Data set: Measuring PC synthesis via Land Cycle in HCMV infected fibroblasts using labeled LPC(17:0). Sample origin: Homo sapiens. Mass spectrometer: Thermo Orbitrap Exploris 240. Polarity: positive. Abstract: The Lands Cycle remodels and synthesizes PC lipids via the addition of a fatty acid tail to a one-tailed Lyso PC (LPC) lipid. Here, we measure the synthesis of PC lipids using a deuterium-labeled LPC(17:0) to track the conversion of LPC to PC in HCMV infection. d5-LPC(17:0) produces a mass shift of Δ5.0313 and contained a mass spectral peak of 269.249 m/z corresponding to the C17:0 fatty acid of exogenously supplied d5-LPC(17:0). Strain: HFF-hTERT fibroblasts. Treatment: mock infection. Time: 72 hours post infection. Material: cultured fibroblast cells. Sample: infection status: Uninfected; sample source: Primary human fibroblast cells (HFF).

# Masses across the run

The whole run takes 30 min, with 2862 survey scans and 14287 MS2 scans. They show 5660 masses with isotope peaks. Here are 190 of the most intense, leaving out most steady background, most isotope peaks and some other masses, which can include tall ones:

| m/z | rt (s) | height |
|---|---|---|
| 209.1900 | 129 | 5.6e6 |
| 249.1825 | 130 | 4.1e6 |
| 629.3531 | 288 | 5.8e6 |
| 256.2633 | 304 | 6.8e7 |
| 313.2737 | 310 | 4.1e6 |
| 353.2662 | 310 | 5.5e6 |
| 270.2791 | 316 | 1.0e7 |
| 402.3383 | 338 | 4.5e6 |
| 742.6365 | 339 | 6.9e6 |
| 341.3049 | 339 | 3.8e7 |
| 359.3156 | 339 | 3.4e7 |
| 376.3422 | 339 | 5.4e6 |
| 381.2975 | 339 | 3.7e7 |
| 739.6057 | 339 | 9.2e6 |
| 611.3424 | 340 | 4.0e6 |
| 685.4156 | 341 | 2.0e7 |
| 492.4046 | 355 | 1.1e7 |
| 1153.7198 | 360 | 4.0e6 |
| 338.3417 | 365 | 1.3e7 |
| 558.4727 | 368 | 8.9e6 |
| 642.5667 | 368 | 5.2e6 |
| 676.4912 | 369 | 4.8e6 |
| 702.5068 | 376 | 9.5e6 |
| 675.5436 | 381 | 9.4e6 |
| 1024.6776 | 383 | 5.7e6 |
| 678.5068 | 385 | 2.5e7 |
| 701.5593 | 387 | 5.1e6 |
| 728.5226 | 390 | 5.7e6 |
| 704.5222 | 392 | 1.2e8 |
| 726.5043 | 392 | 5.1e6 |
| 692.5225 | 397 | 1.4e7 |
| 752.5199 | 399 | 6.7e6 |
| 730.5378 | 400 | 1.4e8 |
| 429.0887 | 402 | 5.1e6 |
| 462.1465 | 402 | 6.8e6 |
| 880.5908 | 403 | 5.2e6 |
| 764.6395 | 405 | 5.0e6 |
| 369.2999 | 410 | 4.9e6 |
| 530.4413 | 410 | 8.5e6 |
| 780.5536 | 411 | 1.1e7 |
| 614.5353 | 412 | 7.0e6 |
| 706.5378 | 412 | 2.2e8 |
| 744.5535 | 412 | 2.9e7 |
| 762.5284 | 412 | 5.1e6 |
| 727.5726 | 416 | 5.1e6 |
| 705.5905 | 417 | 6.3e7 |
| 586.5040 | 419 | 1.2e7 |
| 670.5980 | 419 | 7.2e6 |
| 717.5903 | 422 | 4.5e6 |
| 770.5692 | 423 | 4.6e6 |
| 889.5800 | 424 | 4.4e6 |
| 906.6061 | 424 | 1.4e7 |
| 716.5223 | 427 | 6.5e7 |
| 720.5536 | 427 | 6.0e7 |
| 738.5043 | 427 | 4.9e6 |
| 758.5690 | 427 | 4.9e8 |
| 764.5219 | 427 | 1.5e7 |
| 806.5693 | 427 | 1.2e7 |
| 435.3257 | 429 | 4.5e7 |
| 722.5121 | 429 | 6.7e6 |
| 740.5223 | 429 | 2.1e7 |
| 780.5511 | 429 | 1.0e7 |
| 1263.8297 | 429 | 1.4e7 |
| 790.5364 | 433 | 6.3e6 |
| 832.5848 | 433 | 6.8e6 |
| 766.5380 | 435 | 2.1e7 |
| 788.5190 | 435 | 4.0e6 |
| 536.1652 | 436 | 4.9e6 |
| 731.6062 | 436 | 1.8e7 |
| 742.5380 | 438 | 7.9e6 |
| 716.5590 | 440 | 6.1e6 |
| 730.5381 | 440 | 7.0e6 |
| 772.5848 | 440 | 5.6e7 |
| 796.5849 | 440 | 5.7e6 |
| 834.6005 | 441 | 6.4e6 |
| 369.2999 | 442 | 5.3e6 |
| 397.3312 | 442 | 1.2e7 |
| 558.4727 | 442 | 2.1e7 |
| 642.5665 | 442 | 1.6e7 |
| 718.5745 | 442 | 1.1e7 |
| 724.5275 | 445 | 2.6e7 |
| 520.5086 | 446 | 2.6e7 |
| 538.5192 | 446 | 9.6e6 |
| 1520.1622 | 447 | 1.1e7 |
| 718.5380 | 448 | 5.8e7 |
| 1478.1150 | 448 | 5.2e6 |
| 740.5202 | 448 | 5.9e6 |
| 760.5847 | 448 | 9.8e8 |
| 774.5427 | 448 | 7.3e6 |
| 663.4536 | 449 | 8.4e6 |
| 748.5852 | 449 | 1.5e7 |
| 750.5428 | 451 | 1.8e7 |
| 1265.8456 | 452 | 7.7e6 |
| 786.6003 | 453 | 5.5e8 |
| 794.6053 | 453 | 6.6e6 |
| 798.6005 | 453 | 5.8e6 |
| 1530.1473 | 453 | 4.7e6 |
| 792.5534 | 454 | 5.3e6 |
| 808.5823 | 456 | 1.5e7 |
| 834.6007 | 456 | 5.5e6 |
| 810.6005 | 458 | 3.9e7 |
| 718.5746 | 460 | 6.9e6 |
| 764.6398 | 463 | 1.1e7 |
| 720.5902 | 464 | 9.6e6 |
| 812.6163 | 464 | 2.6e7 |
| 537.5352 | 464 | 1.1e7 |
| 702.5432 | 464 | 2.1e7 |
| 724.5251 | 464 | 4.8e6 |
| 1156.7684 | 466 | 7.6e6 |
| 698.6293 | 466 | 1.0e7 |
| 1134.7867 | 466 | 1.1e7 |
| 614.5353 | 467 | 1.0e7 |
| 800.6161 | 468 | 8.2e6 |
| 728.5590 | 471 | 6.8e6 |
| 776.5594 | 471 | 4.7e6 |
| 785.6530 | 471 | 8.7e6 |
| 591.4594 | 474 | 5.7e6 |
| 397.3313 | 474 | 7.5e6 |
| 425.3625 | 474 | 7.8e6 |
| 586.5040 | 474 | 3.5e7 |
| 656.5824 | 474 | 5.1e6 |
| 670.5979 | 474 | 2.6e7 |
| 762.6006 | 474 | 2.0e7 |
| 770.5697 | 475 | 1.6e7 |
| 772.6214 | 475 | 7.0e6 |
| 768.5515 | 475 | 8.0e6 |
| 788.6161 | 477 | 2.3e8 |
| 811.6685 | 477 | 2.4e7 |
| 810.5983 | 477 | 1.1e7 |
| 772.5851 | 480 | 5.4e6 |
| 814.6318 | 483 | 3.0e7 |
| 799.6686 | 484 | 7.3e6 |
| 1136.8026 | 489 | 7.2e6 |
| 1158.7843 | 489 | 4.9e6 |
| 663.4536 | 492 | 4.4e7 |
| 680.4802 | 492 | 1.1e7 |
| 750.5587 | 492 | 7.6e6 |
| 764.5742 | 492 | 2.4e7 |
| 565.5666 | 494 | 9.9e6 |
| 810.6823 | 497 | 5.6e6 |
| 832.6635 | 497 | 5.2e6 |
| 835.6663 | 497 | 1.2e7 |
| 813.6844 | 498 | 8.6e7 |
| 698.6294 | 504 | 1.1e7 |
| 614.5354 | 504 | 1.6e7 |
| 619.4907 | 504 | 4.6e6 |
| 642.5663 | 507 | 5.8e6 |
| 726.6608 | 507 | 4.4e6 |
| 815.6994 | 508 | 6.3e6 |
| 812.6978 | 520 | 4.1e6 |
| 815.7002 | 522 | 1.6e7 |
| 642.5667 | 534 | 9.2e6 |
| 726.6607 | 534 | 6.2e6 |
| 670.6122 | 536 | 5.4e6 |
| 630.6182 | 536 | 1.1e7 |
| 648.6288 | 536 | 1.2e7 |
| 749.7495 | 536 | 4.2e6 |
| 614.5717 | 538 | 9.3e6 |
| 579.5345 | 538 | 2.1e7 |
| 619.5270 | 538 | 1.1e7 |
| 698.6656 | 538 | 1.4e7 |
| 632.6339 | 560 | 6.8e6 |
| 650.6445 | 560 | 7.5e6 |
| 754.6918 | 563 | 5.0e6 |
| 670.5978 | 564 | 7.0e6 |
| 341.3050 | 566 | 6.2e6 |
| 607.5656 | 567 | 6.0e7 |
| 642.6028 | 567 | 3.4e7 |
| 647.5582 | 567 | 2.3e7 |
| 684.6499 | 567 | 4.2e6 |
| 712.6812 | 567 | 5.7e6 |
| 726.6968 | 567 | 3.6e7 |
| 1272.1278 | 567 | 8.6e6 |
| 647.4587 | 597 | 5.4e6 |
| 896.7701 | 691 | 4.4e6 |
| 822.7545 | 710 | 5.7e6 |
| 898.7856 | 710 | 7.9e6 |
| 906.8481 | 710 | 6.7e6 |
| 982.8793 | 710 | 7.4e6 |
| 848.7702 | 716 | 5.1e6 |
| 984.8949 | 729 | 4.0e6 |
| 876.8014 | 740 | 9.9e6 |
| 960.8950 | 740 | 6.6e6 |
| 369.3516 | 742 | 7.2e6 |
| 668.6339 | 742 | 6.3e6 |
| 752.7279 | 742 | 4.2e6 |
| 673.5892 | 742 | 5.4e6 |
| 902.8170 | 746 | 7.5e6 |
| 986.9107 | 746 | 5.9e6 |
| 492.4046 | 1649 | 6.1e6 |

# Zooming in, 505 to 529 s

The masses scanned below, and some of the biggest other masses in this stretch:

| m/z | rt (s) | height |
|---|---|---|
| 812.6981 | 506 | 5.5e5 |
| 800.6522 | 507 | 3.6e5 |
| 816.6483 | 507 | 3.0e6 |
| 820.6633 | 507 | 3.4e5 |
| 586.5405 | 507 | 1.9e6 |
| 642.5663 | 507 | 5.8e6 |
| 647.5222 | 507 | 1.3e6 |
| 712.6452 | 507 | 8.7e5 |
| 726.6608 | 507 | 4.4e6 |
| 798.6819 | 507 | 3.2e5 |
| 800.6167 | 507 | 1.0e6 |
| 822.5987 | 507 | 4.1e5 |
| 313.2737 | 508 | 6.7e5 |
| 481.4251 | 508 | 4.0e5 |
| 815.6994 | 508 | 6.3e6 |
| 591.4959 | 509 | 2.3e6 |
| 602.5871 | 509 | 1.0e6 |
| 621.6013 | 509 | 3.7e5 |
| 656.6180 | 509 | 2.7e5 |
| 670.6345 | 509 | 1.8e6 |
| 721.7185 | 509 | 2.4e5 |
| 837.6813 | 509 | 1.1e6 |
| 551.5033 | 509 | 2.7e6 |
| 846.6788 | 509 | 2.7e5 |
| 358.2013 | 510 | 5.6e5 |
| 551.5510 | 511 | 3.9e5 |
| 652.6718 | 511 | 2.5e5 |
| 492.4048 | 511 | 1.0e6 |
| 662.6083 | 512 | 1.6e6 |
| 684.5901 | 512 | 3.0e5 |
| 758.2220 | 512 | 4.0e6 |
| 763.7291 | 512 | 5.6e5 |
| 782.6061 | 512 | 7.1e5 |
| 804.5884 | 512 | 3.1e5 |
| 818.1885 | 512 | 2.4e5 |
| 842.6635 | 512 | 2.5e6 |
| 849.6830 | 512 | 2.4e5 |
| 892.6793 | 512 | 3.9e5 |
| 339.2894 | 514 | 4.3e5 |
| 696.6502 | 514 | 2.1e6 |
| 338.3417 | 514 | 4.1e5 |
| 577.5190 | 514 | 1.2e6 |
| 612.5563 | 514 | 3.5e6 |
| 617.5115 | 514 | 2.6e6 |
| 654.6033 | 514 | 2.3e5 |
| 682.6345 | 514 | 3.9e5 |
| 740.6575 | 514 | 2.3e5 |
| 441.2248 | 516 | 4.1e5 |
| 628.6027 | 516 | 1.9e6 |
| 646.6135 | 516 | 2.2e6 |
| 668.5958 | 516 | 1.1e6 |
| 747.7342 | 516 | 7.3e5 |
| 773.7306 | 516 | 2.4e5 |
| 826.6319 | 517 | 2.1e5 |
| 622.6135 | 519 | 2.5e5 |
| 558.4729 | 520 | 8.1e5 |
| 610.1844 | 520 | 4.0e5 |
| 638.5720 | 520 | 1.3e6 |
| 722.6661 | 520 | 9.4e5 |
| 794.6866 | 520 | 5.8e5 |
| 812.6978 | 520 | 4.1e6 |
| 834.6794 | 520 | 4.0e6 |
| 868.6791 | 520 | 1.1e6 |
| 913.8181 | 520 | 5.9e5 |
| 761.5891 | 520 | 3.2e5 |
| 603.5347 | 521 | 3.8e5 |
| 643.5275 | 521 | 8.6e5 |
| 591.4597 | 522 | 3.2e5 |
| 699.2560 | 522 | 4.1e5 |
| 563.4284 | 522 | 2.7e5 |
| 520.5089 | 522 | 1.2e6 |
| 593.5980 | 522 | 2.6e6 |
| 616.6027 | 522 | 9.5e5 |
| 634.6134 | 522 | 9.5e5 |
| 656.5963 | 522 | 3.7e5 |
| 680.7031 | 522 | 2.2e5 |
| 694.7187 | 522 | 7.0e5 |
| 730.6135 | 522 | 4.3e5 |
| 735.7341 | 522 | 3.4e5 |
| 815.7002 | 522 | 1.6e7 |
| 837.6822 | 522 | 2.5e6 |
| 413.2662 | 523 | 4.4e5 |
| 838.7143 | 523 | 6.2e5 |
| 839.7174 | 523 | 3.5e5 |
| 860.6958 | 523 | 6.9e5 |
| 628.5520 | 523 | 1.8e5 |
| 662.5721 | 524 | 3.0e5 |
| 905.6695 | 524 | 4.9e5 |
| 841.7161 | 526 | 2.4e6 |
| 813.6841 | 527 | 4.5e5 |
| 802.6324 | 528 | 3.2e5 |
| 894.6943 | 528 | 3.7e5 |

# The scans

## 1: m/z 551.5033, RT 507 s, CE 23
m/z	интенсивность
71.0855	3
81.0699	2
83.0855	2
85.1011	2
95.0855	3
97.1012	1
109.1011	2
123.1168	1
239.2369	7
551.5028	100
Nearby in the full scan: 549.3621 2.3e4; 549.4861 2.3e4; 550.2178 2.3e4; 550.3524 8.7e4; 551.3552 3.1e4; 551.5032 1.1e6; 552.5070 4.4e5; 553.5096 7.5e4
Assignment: Ion formula C35H67O4+; adduct and structure open. Class: Glycerolipids.
Assigned peaks:
- 71.0855 C5H11+
- 81.0699 C6H9+
- 83.0855 C6H11+
- 85.1011 C6H13+
- 95.0855 C7H11+
- 97.1012 C7H13+
- 109.1011 C8H13+
- 123.1168 C9H15+
- 239.2369 C16H31O+
- 551.5028 C35H67O4+ (precursor)

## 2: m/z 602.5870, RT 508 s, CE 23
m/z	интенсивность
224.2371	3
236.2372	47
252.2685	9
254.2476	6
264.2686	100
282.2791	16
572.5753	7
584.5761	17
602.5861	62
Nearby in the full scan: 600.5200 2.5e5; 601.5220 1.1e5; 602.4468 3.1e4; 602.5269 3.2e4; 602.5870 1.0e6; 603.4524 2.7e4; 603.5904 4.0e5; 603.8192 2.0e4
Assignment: Ion formula C40H76NO2+; adduct and structure open. Class: Sphingolipids.
Assigned peaks:
- 236.2372 C16H30N+
- 252.2685 C17H34N+
- 254.2476 C16H32NO+
- 264.2686 C18H34N+
- 282.2791 C18H36NO+
- 572.5753 C39H74NO+ (CH2O lost)
- 584.5761 C40H74NO+ (H2O lost)
- 602.5861 C40H76NO2+ (precursor)

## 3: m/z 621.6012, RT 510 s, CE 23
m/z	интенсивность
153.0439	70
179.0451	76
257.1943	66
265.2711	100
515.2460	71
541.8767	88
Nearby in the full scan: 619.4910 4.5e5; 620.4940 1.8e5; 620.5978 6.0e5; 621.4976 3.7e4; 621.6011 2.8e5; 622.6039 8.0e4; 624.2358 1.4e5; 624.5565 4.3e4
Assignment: Ion formula C40H78NO3+; adduct and structure open. What was isolated is the M+1 isotope of that ion.

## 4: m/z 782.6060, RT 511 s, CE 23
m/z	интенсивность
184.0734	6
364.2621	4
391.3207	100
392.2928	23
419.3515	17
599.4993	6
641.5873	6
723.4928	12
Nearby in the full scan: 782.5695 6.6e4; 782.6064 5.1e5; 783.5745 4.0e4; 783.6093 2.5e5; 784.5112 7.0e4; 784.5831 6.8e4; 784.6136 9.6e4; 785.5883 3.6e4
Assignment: Ion formula C45H85NO7P+; adduct and structure open. Class: Glycerophospholipids.
Assigned peaks:
- 184.0734 C5H15NO4P+
- 391.3207 C25H43O3+
- 392.2928 C20H43NO4P+
- 419.3515 C27H47O3+
- 641.5873 C43H77O3+ (C2H8NO4P lost)

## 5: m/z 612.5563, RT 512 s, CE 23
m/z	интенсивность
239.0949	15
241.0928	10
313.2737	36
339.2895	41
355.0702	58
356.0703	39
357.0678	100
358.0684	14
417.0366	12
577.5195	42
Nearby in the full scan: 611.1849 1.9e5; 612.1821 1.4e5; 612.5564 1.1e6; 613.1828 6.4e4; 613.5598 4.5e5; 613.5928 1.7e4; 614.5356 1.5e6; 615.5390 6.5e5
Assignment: Fragments are those of a diacylglycerol. Mass fits DG 16:0_18:1, C37H70O5, as [M+NH4]+. Chain lengths come from the fragments; sn-positions and double-bond positions are open.
Assigned peaks:
- 313.2737 C19H37O3+
- 339.2895 C21H39O3+
- 577.5195 C37H69O4+ (H2O + NH3 lost)

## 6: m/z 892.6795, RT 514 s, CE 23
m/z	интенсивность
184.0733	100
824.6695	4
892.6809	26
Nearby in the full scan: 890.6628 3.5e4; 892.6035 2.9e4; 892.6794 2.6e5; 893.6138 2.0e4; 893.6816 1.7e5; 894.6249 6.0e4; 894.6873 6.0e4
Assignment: Lipid: PC 44:5 (C52H94NO8P, [M+H]+).
Assigned peaks:
- 184.0733 C5H15NO4P+
- 892.6809 C52H95NO8P+ (precursor)

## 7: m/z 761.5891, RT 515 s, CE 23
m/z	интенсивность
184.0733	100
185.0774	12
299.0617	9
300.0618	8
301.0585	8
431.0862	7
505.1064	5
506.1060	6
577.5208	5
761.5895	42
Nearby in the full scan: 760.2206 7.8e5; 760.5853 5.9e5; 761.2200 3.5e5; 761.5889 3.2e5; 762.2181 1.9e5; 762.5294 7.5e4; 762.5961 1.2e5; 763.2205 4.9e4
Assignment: [M+H]+ of PC 34:1, C42H82NO8P. What was isolated is the M+1 isotope of that ion. The spectrum may be mixed.

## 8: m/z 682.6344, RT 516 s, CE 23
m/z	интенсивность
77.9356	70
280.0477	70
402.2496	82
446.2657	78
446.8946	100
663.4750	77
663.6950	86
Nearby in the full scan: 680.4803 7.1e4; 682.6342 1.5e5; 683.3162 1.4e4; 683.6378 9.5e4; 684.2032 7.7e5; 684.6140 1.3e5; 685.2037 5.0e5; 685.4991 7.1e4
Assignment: Ion formula C42H84NO5+; adduct and structure open. A better scan would help confirm this. Some main peaks are unassigned, so the spectrum may be mixed.

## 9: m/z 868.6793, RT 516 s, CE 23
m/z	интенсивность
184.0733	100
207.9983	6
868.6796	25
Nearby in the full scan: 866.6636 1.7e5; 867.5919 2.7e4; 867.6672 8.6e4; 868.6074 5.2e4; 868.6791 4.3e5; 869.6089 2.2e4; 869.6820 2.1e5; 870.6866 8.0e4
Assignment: Fragments are those of a phosphatidylcholine. Mass fits PC 42:3, C50H94NO8P, as [M+H]+.
Assigned peaks:
- 184.0733 C5H15NO4P+
- 868.6796 C50H95NO8P+ (precursor)

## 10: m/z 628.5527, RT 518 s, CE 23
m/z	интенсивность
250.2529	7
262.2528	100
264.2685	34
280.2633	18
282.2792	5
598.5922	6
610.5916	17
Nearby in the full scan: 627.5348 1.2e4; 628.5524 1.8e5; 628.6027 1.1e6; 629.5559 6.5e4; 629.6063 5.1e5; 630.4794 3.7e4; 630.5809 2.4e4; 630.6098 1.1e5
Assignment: Ion formula C37H74NO6+; adduct and structure open. Class: Glycerolipids. A better scan would help confirm this. The spectrum may be mixed.
Assigned peaks:
- 250.2529 C17H32N+
- 262.2528 C18H32N+
- 264.2685 C18H34N+
- 280.2633 C18H34NO+
- 282.2792 C18H36NO+

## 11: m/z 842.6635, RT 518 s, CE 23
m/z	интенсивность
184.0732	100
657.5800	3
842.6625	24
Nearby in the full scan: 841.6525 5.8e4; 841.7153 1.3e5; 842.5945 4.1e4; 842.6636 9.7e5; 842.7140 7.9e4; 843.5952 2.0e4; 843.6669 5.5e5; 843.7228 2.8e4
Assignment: C48H93NO8P+; most likely C48H92NO8P as [M+H]+. No structure assigned. Class: Glycerophospholipids.
Assigned peaks:
- 184.0732 C5H15NO4P+
- 842.6625 C48H93NO8P+ (precursor)

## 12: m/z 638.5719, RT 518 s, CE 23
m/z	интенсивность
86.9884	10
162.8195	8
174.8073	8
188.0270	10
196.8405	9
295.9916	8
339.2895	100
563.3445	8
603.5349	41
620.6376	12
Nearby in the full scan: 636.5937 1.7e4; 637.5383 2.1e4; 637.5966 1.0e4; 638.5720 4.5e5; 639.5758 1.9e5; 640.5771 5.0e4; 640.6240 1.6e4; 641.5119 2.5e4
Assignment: Lipid: DG 18:1_18:1 (C39H72O5, [M+NH4]+).
Assigned peaks:
- 339.2895 C21H39O3+
- 603.5349 C39H71O4+ (H2O + NH3 lost)

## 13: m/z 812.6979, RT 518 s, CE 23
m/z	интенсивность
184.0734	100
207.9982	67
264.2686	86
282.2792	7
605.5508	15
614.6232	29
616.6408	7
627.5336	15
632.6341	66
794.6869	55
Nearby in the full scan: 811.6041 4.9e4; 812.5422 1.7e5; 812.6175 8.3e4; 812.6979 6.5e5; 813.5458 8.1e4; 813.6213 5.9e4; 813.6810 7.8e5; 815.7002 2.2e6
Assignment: Fragments are those of a hexosylceramide. Mass fits HexCer 18:1;O2/24:0, C48H93NO8, as [M+H]+.
Assigned peaks:
- 264.2686 C18H34N+
- 282.2792 C18H36NO+
- 605.5508 C39H73O4+
- 614.6232 C42H80NO+ (C6H14O7 lost)
- 632.6341 C42H82NO2+ (C6H12O6 lost)
- 794.6869 C48H92NO7+ (H2O lost)

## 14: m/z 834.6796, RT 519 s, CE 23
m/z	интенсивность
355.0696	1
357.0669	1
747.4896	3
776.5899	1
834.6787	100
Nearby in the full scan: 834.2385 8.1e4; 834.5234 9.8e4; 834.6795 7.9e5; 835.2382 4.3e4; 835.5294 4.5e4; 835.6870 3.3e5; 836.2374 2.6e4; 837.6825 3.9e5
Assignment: Comes out with scan 13, and together they fit one molecule, C48H93NO8, as [M+H]+ there and [M+Na]+ here. That would make the ion C48H93NNaO8+.

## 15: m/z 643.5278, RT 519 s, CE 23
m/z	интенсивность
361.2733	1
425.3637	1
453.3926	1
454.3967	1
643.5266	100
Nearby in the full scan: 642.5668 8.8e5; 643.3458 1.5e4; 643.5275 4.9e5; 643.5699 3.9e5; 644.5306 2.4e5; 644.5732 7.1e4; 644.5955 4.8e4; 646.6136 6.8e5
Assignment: Comes out with scan 12, and the two masses fit one molecule, C39H72O5, as [M+NH4]+ there and [M+Na]+ here. The ion is then C39H72NaO5+.

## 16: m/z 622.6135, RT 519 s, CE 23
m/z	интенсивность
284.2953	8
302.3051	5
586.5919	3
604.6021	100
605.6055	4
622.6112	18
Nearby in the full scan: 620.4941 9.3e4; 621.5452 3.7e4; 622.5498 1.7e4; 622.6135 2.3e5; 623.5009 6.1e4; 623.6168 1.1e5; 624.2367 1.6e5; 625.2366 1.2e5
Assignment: C40H80NO3+; most likely C40H79NO3 as [M+H]+. No structure assigned. Class: Sphingolipids.
Assigned peaks:
- 284.2953 C18H38NO+
- 302.3051 C18H40NO2+
- 604.6021 C40H78NO2+ (H2O lost)
- 622.6112 C40H80NO3+ (precursor)

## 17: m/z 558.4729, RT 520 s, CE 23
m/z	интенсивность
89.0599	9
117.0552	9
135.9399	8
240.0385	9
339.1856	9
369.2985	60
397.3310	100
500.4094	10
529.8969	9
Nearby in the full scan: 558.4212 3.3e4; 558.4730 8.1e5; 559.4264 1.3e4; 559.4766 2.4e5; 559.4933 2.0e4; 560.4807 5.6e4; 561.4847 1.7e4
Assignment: Ion formula probably C32H64NO6+.
Assigned peaks:
- 117.0552 C5H9O3+
- 397.3310 C24H45O4+ (C8H19NO2 lost)

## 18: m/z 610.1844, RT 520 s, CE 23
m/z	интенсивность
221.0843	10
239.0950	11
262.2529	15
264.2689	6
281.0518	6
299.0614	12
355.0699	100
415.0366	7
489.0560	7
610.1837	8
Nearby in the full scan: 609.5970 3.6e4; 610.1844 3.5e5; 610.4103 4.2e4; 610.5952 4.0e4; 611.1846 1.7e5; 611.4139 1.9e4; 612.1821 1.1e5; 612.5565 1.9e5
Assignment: Reads as siloxane background ion.

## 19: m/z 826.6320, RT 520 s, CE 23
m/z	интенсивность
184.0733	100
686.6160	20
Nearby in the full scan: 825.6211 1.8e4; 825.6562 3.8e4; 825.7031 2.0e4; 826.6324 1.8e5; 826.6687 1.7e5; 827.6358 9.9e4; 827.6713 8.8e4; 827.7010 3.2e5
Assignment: C47H89NO8P+; most likely C47H88NO8P as [M+H]+. No structure assigned. Class: Glycerophospholipids. The spectrum may be mixed.
Assigned peaks:
- 184.0733 C5H15NO4P+

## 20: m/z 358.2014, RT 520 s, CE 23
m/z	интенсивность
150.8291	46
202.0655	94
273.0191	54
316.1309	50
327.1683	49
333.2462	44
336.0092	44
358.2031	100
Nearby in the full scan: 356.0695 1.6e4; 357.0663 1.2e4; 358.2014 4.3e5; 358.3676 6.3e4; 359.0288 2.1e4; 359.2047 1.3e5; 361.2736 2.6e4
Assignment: Ion formula probably C21H28NO4+. A better scan would help confirm this.

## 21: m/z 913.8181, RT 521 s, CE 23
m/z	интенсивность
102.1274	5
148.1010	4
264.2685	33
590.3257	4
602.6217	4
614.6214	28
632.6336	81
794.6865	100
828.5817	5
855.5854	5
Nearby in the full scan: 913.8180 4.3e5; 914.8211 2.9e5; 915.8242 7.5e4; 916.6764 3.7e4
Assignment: Ion formula probably C54H109N2O8+.

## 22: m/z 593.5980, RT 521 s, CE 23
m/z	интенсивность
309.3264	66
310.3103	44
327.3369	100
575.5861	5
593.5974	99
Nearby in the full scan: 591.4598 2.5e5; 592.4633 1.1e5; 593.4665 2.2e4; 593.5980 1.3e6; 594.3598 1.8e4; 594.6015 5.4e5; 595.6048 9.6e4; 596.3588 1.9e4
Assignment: Ion formula C38H77N2O2+; adduct and structure open. Class: Fatty Acyls.
Assigned peaks:
- 309.3264 C20H41N2+
- 310.3103 C20H40NO+
- 327.3369 C20H43N2O+
- 575.5861 C38H75N2O+ (H2O lost)
- 593.5974 C38H77N2O2+ (precursor)

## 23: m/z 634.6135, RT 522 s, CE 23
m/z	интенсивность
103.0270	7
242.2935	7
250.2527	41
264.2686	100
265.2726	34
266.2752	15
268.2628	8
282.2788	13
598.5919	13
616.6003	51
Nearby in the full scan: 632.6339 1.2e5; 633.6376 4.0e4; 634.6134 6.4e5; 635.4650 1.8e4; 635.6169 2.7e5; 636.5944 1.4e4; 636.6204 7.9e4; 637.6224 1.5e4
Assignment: Level 3: Cer 41:2;O2 | C41H79NO3 | [M+H]+.
Assigned peaks:
- 250.2527 C17H32N+
- 264.2686 C18H34N+
- 268.2628 C17H34NO+
- 282.2788 C18H36NO+
- 598.5919 C41H76NO+ (2 H2O lost)

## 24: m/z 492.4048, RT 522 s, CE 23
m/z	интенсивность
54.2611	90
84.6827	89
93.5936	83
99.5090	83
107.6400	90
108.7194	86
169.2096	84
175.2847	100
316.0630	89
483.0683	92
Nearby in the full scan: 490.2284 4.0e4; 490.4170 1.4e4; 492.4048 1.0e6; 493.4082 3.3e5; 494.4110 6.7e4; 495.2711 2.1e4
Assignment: Ion formula probably C30H54NO4+. A better scan would help confirm this. Some main peaks are unassigned, so the spectrum may be mixed.

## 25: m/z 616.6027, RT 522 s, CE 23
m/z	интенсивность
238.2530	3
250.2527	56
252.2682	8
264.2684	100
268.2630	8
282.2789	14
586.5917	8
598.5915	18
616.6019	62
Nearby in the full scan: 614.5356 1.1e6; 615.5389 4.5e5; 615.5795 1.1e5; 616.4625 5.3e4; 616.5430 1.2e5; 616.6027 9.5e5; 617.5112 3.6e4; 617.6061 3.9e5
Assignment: Appears at about the same time as scan 23, and together they fit one molecule, C41H79NO3, as [M+H]+ there and [M+H-H2O]+ here. So this ion is probably C41H78NO2+.
Assigned peaks:
- 250.2527 C17H32N+
- 252.2682 C17H34N+
- 264.2684 C18H34N+
- 268.2630 C17H34NO+
- 282.2789 C18H36NO+
- 586.5917 C40H76NO+ (CH2O lost)
- 598.5915 C41H76NO+ (H2O lost)
- 616.6019 C41H78NO2+ (precursor)

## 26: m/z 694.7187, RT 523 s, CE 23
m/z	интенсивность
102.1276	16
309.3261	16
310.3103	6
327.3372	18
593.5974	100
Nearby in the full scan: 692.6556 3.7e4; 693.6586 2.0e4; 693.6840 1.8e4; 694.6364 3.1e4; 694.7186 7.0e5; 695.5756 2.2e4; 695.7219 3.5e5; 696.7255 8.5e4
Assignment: Precursor ion composition C44H92N3O2+; no structure assigned.
Assigned peaks:
- 102.1276 C6H16N+
- 309.3261 C20H41N2+
- 310.3103 C20H40NO+
- 327.3372 C20H43N2O+
- 593.5974 C38H77N2O2+ (C6H15N lost)

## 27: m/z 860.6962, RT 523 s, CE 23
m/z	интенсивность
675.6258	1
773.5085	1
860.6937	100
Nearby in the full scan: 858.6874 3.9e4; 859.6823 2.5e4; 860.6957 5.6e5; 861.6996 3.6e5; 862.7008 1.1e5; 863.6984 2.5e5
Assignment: Ion formula probably C50H95NNaO8+. This ion alone may not settle the call.

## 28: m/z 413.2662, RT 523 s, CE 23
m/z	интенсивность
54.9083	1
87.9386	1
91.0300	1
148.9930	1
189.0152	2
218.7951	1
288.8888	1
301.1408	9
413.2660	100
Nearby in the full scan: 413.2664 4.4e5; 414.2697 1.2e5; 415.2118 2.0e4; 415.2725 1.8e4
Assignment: Tentatively Dioctyl Phthalate, CCCCCCCCOC(=O)c1ccccc1C(=O)OCCCCCCCC or a related isomer (C24H38O4, [M+Na]+). Class: Benzene and substituted derivatives.
Assigned peaks:
- 189.0152 C8H6NaO4+
- 301.1408 C16H22NaO4+ (C8H16 lost)
- 413.2660 C24H38NaO4+ (precursor)

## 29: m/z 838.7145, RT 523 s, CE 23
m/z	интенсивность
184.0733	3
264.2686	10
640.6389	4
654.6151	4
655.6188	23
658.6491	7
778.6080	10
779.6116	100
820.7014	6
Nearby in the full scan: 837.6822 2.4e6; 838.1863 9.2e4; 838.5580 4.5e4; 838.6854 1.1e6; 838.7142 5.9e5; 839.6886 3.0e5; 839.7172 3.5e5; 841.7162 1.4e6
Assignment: Ion formula C50H96NO8+; adduct and structure open. A better scan would help confirm this. Some main peaks are unassigned, so the spectrum may be mixed. The spectrum may be mixed.

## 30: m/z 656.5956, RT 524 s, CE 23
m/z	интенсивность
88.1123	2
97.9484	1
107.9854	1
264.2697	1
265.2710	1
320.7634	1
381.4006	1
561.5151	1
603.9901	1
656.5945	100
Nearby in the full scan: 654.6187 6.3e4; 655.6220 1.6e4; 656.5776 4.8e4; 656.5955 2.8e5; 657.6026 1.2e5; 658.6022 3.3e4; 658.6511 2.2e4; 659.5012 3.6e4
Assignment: Appears at about the same time as scan 23, and the two masses fit one molecule, C41H79NO3, as [M+H]+ there and [M+Na]+ here. The ion is then C41H79NNaO3+.

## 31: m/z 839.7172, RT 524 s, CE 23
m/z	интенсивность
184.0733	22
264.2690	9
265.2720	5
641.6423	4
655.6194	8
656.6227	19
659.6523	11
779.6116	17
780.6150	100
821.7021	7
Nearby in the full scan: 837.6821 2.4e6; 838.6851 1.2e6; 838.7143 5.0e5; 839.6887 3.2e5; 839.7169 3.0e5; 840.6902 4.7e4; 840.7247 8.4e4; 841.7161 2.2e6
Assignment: Ion formula C50H96NO8+; adduct and structure open. What was isolated is the M+1 isotope of that ion. The spectrum may be mixed.

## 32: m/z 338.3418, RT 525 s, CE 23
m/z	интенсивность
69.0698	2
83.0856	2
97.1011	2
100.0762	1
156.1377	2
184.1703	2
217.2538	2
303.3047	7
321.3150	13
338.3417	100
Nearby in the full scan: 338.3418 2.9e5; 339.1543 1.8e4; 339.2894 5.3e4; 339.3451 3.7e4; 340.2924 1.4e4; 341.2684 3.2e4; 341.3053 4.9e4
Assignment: Probably FA 22:1 amide, C22H43NO, as [M+H]+.
Assigned peaks:
- 69.0698 C5H9+
- 83.0856 C6H11+
- 97.1011 C7H13+
- 100.0762 C5H10NO+
- 156.1377 C9H18NO+ (C13H26 lost)
- 184.1703 C11H22NO+ (C11H22 lost)
- 303.3047 C22H39+ (H2O + NH3 lost)
- 321.3150 C22H41O+ (NH3 lost)
- 338.3417 C22H44NO+ (precursor)

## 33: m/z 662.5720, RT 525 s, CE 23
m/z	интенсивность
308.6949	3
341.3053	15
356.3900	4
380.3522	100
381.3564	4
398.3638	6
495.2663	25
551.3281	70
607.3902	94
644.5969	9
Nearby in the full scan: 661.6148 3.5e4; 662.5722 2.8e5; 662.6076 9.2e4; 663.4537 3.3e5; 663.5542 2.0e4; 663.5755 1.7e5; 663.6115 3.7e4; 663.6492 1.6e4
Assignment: Ion formula C41H76NO5+; adduct and structure open. Some main peaks are unassigned, so the spectrum may be mixed.

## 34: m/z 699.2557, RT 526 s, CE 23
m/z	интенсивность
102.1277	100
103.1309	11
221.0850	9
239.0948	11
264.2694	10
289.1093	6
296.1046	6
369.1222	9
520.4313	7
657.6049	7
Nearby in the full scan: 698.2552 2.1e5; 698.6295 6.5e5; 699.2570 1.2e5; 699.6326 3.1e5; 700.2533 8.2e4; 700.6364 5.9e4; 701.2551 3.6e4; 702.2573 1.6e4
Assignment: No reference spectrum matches. Formula: undetermined. The spectrum may be mixed.

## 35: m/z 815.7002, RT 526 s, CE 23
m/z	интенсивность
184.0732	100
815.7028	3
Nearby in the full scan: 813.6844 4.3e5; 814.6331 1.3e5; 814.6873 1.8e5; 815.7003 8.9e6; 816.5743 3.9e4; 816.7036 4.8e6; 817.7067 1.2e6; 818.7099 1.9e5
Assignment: C47H96N2O6P+; most likely C47H95N2O6P as [M+H]+. No structure assigned. Class: Sphingolipids.
Assigned peaks:
- 184.0732 C5H15NO4P+
- 815.7028 C47H96N2O6P+ (precursor)

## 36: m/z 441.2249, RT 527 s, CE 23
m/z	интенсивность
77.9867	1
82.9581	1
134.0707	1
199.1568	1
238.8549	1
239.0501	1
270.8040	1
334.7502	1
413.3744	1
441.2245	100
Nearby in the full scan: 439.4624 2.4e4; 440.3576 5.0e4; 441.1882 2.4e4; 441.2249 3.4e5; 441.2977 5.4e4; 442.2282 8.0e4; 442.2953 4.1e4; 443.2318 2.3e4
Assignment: Ion formula probably C24H34NaO6+. This ion alone may not settle the call.

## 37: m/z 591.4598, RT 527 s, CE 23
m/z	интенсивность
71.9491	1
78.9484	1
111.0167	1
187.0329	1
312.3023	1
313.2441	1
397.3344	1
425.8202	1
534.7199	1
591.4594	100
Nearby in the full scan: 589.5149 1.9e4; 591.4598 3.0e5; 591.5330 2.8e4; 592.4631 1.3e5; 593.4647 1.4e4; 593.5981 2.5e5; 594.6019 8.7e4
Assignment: Ion formula probably C34H64NaO6+. A better scan would help confirm this.

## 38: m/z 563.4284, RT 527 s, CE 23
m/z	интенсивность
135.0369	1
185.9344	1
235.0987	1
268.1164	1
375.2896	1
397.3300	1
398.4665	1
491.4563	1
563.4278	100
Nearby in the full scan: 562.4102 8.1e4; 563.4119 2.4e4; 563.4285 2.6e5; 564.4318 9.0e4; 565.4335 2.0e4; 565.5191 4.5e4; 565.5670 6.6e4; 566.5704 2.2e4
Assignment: Ion formula probably C32H60NaO6+. A better scan would help confirm this.

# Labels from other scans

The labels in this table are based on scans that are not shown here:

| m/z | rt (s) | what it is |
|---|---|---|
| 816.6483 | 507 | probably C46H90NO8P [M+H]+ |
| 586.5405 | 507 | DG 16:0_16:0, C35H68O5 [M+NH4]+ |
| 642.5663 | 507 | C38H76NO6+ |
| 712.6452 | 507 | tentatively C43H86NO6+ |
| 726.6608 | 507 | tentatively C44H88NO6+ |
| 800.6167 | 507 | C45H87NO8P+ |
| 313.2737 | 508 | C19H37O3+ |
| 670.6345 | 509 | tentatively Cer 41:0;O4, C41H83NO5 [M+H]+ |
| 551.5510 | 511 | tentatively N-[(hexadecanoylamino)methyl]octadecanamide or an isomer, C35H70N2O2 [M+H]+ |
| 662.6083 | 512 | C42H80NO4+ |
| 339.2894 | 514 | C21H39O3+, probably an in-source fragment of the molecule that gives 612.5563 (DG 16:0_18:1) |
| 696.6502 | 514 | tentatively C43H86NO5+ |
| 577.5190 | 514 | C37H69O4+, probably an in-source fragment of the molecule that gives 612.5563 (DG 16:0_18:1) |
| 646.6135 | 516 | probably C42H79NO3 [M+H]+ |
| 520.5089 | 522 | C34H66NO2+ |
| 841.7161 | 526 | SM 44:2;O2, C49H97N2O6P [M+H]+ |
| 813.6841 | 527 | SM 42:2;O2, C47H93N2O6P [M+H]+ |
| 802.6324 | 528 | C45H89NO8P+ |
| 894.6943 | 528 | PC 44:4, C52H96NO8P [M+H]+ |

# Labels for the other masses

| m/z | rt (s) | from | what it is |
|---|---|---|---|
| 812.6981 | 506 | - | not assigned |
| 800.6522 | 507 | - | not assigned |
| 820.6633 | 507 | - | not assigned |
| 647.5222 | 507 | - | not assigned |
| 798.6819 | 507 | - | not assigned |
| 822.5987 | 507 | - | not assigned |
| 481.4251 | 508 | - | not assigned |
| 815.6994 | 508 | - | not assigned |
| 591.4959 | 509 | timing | probably [M+Na]+ of the molecule that gives 586.5405 (DG 16:0_16:0) |
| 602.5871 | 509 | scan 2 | C40H76NO2+ |
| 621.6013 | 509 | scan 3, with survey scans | probably an isotope peak of 620.5978 |
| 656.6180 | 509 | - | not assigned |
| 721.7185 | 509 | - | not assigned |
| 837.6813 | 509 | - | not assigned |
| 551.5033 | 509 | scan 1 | C35H67O4+ |
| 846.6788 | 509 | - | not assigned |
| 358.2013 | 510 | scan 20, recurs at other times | tentatively C21H28NO4+ (perhaps background, or a peak's tail) |
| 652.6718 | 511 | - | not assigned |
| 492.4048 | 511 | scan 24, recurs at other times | tentatively C30H54NO4+ (the spectrum may be mixed) (perhaps background, or a peak's tail) |
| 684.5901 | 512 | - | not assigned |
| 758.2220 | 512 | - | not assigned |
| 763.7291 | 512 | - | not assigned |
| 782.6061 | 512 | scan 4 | C45H85NO7P+ |
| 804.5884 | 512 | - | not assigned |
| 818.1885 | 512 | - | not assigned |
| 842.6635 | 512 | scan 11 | probably C48H92NO8P [M+H]+ |
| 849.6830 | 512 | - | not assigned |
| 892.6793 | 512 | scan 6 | PC 44:5, C52H94NO8P [M+H]+ |
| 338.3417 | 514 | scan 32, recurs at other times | likely FA 22:1 amide, C22H43NO [M+H]+, usually a lab contaminant (perhaps background, or a peak's tail) |
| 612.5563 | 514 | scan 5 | DG 16:0_18:1, C37H70O5 [M+NH4]+ |
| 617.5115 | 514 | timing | probably [M+Na]+ of the molecule that gives 612.5563 (DG 16:0_18:1) |
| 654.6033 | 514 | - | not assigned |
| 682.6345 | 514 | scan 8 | probably C42H84NO5+ (the spectrum may be mixed) |
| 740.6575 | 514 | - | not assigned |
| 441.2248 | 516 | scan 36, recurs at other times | tentatively C24H34NaO6+ (perhaps background, or a peak's tail) |
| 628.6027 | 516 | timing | probably [M+H-H2O]+ of the molecule that gives 646.6135 (C42H79NO3) |
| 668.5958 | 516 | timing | probably [M+Na]+ of the molecule that gives 646.6135 (C42H79NO3) |
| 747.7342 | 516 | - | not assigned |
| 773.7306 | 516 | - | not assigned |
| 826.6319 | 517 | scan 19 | probably C47H88NO8P [M+H]+ (the spectrum may be mixed) |
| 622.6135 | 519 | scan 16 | probably C40H79NO3 [M+H]+ |
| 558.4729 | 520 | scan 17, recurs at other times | tentatively C32H64NO6+ (perhaps background, or a peak's tail) |
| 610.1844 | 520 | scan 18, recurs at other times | probably a siloxane background ion (perhaps background, or a peak's tail) |
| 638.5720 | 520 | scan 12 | DG 18:1_18:1, C39H72O5 [M+NH4]+ |
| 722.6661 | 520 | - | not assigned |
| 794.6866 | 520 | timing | probably [M+H-H2O]+ of the molecule that gives 812.6978 (HexCer 18:1;O2/24:0) |
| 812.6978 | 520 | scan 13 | HexCer 18:1;O2/24:0, C48H93NO8 [M+H]+ |
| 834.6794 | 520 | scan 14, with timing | probably [M+Na]+ of the molecule that gives 812.6978 (HexCer 18:1;O2/24:0) |
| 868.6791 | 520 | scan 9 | PC 42:3, C50H94NO8P [M+H]+ |
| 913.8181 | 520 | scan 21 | tentatively C54H109N2O8+ |
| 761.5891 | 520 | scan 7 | perhaps an isotope peak of C42H83NO8P+ |
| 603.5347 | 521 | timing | probably [M+H-H2O]+ of the molecule that gives 638.5720 (DG 18:1_18:1) |
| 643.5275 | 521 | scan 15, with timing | probably [M+Na]+ of the molecule that gives 638.5720 (DG 18:1_18:1) |
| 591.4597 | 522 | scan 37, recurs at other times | tentatively C34H64NaO6+ (perhaps background, or a peak's tail) |
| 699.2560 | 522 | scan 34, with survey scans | probably an isotope peak of 698.2552 |
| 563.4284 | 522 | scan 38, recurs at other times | tentatively C32H60NaO6+ (perhaps background, or a peak's tail) |
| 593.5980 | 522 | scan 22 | C38H77N2O2+ |
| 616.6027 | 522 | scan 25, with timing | probably [M+H-H2O]+ of the molecule that gives 634.6134 (Cer 41:2;O2) |
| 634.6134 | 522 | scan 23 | Cer 41:2;O2, C41H79NO3 [M+H]+ |
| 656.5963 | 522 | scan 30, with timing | probably [M+Na]+ of the molecule that gives 634.6134 (Cer 41:2;O2) |
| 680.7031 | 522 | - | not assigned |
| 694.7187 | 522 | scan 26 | C44H92N3O2+ |
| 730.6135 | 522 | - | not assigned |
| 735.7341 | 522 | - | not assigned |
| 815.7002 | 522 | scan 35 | probably C47H95N2O6P [M+H]+ |
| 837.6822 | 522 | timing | probably [M+Na]+ of the molecule that gives 815.7002 (C47H95N2O6P) |
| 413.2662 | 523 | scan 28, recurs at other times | tentatively Dioctyl Phthalate or an isomer, C24H38O4 [M+Na]+, usually a lab contaminant (perhaps background, or a peak's tail) |
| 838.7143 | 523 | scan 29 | probably C50H96NO8+ (the spectrum may be mixed) |
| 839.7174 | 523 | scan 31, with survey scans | probably an isotope peak of 838.7143 |
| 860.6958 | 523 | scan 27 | tentatively C50H95NNaO8+ |
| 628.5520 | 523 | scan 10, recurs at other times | probably C37H74NO6+ (the spectrum may be mixed) (perhaps background, or a peak's tail) |
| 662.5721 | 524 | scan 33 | probably C41H76NO5+ (the spectrum may be mixed) |
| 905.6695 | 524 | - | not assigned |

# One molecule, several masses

- At 507 s, 2 masses probably come from one molecule, DG 16:0_16:0 (C35H68O5): 586.5405 [M+NH4]+ and 591.4959 [M+Na]+.
- At 514 s, 4 masses probably come from one molecule, DG 16:0_18:1 (C37H70O5): 612.5563 [M+NH4]+, 617.5115 [M+Na]+, 339.2894 fragment and 577.5190 fragment.
- At 516 s, 3 masses probably come from one molecule, C42H79NO3: 646.6135 [M+H]+, 668.5958 [M+Na]+ and 628.6027 [M+H-H2O]+.
- At 520 s, 3 masses probably come from one molecule, HexCer 18:1;O2/24:0 (C48H93NO8): 812.6978 [M+H]+, 834.6794 [M+Na]+ and 794.6866 [M+H-H2O]+.
- At 520 s, 3 masses probably come from one molecule, DG 18:1_18:1 (C39H72O5): 638.5720 [M+NH4]+, 643.5275 [M+Na]+ and 603.5347 [M+H-H2O]+.
- At 522 s, 3 masses probably come from one molecule, Cer 41:2;O2 (C41H79NO3): 634.6134 [M+H]+, 656.5963 [M+Na]+ and 616.6027 [M+H-H2O]+.
- At 522 s, 2 masses probably come from one molecule, C47H95N2O6P: 815.7002 [M+H]+ and 837.6822 [M+Na]+.